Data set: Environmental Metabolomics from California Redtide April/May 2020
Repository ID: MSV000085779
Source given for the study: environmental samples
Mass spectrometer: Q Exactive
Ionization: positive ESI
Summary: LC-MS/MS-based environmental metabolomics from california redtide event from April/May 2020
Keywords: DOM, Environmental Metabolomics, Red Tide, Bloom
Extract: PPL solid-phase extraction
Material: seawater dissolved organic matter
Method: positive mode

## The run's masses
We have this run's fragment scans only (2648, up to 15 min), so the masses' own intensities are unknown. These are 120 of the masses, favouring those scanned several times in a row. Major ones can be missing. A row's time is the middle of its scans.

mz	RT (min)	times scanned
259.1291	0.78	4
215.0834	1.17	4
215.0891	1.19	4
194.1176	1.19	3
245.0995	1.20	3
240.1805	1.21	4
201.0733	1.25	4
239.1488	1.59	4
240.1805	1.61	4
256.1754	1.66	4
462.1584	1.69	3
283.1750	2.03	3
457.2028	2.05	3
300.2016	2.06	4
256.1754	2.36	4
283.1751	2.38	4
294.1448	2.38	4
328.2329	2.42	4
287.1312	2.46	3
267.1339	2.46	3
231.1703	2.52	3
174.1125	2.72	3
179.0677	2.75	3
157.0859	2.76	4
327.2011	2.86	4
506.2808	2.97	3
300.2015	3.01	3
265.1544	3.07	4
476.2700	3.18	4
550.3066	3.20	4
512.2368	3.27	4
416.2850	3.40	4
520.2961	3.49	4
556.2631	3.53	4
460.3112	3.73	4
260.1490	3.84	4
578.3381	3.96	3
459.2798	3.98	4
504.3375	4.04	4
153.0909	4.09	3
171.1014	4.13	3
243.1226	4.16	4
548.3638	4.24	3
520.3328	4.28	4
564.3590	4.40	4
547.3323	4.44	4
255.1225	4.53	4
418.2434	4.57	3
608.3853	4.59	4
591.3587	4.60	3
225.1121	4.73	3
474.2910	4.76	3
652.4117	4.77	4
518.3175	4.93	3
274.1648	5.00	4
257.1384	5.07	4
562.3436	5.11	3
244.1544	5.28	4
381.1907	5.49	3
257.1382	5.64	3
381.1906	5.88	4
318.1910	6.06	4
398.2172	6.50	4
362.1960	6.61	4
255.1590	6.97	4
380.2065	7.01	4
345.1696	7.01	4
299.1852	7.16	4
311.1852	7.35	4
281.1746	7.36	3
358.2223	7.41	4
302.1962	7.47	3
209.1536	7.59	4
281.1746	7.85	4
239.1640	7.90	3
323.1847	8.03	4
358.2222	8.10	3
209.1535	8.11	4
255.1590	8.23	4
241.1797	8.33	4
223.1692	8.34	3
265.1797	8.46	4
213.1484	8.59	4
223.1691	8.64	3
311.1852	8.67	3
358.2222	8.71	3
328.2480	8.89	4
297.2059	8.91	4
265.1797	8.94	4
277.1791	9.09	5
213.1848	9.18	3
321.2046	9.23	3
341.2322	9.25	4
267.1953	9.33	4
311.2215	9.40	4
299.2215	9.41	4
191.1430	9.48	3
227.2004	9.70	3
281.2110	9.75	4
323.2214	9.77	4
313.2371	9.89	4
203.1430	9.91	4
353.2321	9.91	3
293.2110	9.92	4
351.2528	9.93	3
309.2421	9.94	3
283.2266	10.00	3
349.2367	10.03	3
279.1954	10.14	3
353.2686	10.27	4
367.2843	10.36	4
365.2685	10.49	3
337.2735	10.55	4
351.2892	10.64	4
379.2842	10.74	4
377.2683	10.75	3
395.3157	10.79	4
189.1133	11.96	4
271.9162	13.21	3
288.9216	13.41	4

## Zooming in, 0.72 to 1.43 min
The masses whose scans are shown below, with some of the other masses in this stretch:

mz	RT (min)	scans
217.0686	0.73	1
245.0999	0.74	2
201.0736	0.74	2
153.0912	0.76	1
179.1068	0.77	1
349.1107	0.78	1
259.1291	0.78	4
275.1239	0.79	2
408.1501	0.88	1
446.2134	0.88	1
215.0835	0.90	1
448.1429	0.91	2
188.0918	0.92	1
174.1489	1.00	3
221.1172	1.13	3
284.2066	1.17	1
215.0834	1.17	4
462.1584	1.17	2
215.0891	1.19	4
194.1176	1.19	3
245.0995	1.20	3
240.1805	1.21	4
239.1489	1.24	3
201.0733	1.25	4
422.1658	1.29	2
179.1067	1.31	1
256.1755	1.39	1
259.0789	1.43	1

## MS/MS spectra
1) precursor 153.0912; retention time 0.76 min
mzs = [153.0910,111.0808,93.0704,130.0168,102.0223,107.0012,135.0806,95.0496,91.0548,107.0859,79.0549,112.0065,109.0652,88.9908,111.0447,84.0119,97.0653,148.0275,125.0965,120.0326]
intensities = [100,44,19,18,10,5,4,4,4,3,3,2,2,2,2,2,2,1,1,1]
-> Mass differences fit C2H2O to 111.0808, C2H4O2 to 93.0704. Best ion formula, uncertain: C9H13O2+. The call may need more than this one scan. Confidence 0.84.

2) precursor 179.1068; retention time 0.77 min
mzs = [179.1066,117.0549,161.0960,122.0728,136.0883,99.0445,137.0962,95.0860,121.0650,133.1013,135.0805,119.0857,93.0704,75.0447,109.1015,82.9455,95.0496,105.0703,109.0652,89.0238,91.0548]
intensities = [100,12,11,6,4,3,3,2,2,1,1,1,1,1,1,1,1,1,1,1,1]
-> Mass differences fit H2O to 161.0960. Ion C11H15O2+, likely [M+H]+ of C11H14O2; structure open. Confidence 0.87.
Ranked candidates for C11H14O2 [M+H]+:
  CC12CCC(=O)C=C1CCCC2=O: 0.09
  4,7a-dimethyl-2,3,6,7-tetrahydroindene-1,5-dione, CC1=C2CCC(=O)C2(C)CCC1=O: 0.04
  5-acetyl-4,6,6-trimethylcyclohexa-2,4-dien-1-one, CC(=O)C1=C(C)C=CC(=O)C1(C)C: 0.03
  other: 0.84

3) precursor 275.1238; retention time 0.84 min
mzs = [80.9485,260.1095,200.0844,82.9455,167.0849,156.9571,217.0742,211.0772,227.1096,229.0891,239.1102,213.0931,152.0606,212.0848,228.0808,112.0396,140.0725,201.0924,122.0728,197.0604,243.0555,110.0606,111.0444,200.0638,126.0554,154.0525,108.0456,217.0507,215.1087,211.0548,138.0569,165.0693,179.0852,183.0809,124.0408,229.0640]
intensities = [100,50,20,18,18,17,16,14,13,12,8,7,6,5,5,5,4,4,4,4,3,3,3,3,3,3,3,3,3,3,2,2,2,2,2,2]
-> Composition C11H19N2O6+; not identified further. A better scan would help confirm this.

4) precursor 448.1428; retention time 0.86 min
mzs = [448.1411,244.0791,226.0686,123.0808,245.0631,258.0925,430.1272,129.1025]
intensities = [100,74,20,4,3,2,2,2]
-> Level 3: related to the [M+Na]+ ion of Glycan Lacto-N-biose, CC(=O)NC1C(O)OC(CO)C(O)C1OC1OC(CO)C(O)C(O)C1O, with +C2H2O (+42.0106 Da). That gives C16H27NO12 ([M+Na]+). Treat the relationship as a lead only.

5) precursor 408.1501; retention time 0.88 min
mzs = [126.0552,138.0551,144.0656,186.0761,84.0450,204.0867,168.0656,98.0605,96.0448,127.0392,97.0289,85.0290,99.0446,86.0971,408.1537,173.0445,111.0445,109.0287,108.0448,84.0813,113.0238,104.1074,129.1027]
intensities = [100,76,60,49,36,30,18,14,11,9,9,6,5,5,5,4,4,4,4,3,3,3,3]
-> Composition C16H26NO11+; not identified further. Confidence 0.99. Likely class: Organooxygen compounds.

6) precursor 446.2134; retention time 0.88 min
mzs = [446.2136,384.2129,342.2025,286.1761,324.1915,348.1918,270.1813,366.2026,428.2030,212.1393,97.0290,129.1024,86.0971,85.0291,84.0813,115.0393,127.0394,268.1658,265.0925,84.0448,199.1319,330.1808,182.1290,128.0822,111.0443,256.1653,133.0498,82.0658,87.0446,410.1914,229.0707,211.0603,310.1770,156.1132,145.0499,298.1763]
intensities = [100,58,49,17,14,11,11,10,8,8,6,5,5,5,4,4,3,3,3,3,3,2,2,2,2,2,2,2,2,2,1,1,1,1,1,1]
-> Mass differences fit H2O to 428.2030, C6H8O6 to 270.1813. Low-mass fragments fit 129.1024 C6H13N2O+, 97.0290 C5H5O2+, 86.0971 C5H12N+, 85.0291 C4H5O2+, 84.0813 C5H10N+. Tentative formulas, best first: C19H32N3O9+, score 0.85. Top candidate: [M+H]+ of C19H31N3O9. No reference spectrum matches.

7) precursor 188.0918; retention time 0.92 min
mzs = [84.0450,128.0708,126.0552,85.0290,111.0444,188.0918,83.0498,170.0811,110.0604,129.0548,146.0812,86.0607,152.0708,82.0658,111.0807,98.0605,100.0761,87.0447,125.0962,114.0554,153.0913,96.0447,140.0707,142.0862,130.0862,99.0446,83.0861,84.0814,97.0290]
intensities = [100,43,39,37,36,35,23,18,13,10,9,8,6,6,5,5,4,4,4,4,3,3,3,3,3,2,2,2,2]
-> Composition C8H14NO4+; not identified further. Confidence 1.00.

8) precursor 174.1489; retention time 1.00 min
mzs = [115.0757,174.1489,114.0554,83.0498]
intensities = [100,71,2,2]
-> Composition C9H20NO2+; not identified further. Confidence 1.00.
Ranked candidates for C9H20NO2 [M]+:
  [(2R)-2-hydroxy-4-oxohexyl]-trimethylazanium, CCC(=O)CC(O)C[N+](C)(C)C: 0.17
  Butyrylcholine, CCCC(=O)OCC[N+](C)(C)C: 0.05
  other: 0.78

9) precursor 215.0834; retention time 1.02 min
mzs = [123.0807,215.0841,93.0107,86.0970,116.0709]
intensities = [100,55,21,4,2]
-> Tentative formulas, best first: C11H16ClO2+, score 0.40. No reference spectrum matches.

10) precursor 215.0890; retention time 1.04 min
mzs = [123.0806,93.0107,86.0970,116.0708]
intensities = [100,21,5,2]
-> Tentative formulas, best first: C8H16NaO5+, score 0.18. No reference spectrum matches.

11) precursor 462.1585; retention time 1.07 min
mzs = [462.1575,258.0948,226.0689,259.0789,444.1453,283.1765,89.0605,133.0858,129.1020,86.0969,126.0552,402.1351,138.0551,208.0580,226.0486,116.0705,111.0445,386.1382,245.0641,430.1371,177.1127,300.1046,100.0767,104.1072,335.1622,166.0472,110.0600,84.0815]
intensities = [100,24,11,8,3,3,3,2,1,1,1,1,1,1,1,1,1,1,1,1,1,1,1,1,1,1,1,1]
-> Ion C17H29NNaO12+, likely [M+Na]+ of C17H29NO12; structure open. Confidence 0.94.

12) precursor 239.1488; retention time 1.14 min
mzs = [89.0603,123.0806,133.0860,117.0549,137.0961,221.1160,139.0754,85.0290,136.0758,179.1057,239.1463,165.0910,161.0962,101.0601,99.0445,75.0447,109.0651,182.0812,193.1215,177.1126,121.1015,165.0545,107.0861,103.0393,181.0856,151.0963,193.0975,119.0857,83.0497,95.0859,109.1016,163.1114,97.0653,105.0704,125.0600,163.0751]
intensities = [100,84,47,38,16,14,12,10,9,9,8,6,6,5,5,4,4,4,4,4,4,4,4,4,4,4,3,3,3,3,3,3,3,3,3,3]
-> [M+H]+ of C10H22O6; best candidate, uncertain: pentaethylene glycol, OCCOCCOCCOCCOCCO. Confidence 0.60.
Ranked candidates for C10H22O6 [M+H]+:
  pentaethylene glycol, OCCOCCOCCOCCOCCO: 0.60
  other: 0.40

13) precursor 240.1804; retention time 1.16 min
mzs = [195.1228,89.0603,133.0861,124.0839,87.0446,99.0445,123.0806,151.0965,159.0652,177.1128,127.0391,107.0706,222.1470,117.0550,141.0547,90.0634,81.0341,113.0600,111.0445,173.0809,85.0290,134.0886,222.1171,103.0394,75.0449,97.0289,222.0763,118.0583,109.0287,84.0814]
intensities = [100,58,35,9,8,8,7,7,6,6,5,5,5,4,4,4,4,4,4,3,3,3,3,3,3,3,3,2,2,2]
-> Ion C10H26NO5+, likely [M+NH4]+ of C10H22O5; structure open. Confidence 0.91. Likely class: Organooxygen compounds.
Ranked candidates for C10H22O5 [M+NH4]+:
  3,6,9,12-Tetraoxatetradecan-1-ol, CCOCCOCCOCCOCCO: 0.43
  other: 0.57

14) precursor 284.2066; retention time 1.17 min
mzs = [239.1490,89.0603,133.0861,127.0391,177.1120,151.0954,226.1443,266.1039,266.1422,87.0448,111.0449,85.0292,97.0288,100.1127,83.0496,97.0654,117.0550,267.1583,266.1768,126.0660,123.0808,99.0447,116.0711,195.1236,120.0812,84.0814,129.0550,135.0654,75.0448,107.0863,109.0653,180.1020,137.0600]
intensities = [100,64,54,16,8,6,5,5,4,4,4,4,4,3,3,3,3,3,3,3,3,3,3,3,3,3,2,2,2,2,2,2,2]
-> Mass differences fit C2H7N to 239.1490. Ion C12H30NO6+, likely [M+NH4]+ of C12H26O6; structure open. Confidence 0.89.
Ranked candidates for C12H26O6 [M+NH4]+:
  3,6,9,12,15-Pentaoxaheptadecan-1-ol, CCOCCOCCOCCOCCOCCO: 0.41
  other: 0.59

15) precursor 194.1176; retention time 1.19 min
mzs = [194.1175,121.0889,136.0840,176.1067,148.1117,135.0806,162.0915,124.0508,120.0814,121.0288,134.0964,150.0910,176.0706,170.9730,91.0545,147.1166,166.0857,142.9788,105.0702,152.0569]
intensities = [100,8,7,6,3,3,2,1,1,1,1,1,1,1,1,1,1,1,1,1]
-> Mass differences fit H2O to 176.1067, CH4O to 162.0915, CH2O2 to 148.1117, C2H4O2 to 134.0964. Ion C11H16NO2+, likely [M+H]+ of C11H15NO2; structure open. Confidence 0.85.

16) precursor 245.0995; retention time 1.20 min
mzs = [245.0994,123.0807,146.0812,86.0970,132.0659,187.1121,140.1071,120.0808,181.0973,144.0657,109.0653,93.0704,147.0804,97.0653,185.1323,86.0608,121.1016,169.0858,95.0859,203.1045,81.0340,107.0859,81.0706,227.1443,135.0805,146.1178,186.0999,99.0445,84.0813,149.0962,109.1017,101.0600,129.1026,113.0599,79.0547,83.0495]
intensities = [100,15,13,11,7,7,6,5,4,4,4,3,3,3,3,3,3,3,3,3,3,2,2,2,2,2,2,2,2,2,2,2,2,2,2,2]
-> Low-mass fragments fit 140.1071 C8H14NO+, 120.0808 C8H10N+, 109.0653 C7H9O+, 93.0704 C7H9+, 86.0970 C5H12N+. Possible markers: 120.0808 (phenylalanine immonium), 86.0970 (leucine or isoleucine immonium). No formula scored well. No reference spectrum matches.

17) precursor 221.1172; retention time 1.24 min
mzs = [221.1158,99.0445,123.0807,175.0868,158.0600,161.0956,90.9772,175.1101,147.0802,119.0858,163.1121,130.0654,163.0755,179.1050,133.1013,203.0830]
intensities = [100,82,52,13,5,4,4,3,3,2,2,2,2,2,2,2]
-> Low-mass fragments fit 99.0445 C5H7O2+. Tentative formulas, best first: C13H17O3+, score 0.94. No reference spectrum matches.

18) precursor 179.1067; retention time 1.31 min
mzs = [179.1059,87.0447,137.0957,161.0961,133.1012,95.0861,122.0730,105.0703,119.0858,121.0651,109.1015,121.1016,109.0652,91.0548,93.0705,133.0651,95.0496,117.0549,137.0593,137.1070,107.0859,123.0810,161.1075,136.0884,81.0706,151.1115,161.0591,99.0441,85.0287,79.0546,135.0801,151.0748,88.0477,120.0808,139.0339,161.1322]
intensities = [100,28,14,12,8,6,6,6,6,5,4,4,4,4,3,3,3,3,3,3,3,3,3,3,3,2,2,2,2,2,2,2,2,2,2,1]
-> Mass differences fit H2O to 161.0961, C3H6 to 137.0593, C2H6O to 133.0651, C2H4O2 to 119.0858. Ion C11H15O2+, likely [M+H]+ of C11H14O2; structure open. Confidence 0.84.

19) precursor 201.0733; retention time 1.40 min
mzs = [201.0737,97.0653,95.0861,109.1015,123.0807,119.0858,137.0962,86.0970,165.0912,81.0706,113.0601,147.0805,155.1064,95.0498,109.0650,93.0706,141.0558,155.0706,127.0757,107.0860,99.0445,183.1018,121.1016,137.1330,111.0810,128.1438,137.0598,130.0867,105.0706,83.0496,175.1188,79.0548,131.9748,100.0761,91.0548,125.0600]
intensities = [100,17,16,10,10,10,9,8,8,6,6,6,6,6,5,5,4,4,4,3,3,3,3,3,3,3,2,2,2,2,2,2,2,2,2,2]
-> Low-mass fragments fit 91.0548 C7H7+. No formula scored well. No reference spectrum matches.

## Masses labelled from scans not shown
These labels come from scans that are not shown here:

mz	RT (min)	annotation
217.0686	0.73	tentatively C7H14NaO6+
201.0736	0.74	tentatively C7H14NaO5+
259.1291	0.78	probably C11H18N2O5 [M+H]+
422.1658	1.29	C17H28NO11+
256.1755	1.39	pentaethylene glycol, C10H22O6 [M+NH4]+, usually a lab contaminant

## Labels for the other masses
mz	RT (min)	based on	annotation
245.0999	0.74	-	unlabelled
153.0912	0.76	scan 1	tentatively C9H13O2+
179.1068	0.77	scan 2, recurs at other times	probably C11H14O2 [M+H]+ (perhaps background, or a peak's tail)
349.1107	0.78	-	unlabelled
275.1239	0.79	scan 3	probably C11H19N2O6+
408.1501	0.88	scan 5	C16H26NO11+
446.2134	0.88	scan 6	unlabelled
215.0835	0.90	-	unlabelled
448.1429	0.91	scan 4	probably C16H27NO12 [M+Na]+
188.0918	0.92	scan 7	C8H14NO4+
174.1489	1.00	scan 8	C9H20NO2+
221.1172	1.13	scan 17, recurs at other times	unlabelled (perhaps background, or a peak's tail)
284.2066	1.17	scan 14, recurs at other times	probably C12H26O6 [M+NH4]+ (perhaps background, or a peak's tail)
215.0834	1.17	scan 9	unlabelled
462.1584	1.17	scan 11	probably C17H29NO12 [M+Na]+
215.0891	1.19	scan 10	unlabelled
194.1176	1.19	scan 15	probably C11H15NO2 [M+H]+
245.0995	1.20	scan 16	unlabelled
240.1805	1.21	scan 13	probably C10H22O5 [M+NH4]+
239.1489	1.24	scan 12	tentatively pentaethylene glycol, C10H22O6 [M+H]+, usually a lab contaminant
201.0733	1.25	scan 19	unlabelled
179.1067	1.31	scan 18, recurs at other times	probably C11H14O2 [M+H]+ (perhaps background, or a peak's tail)
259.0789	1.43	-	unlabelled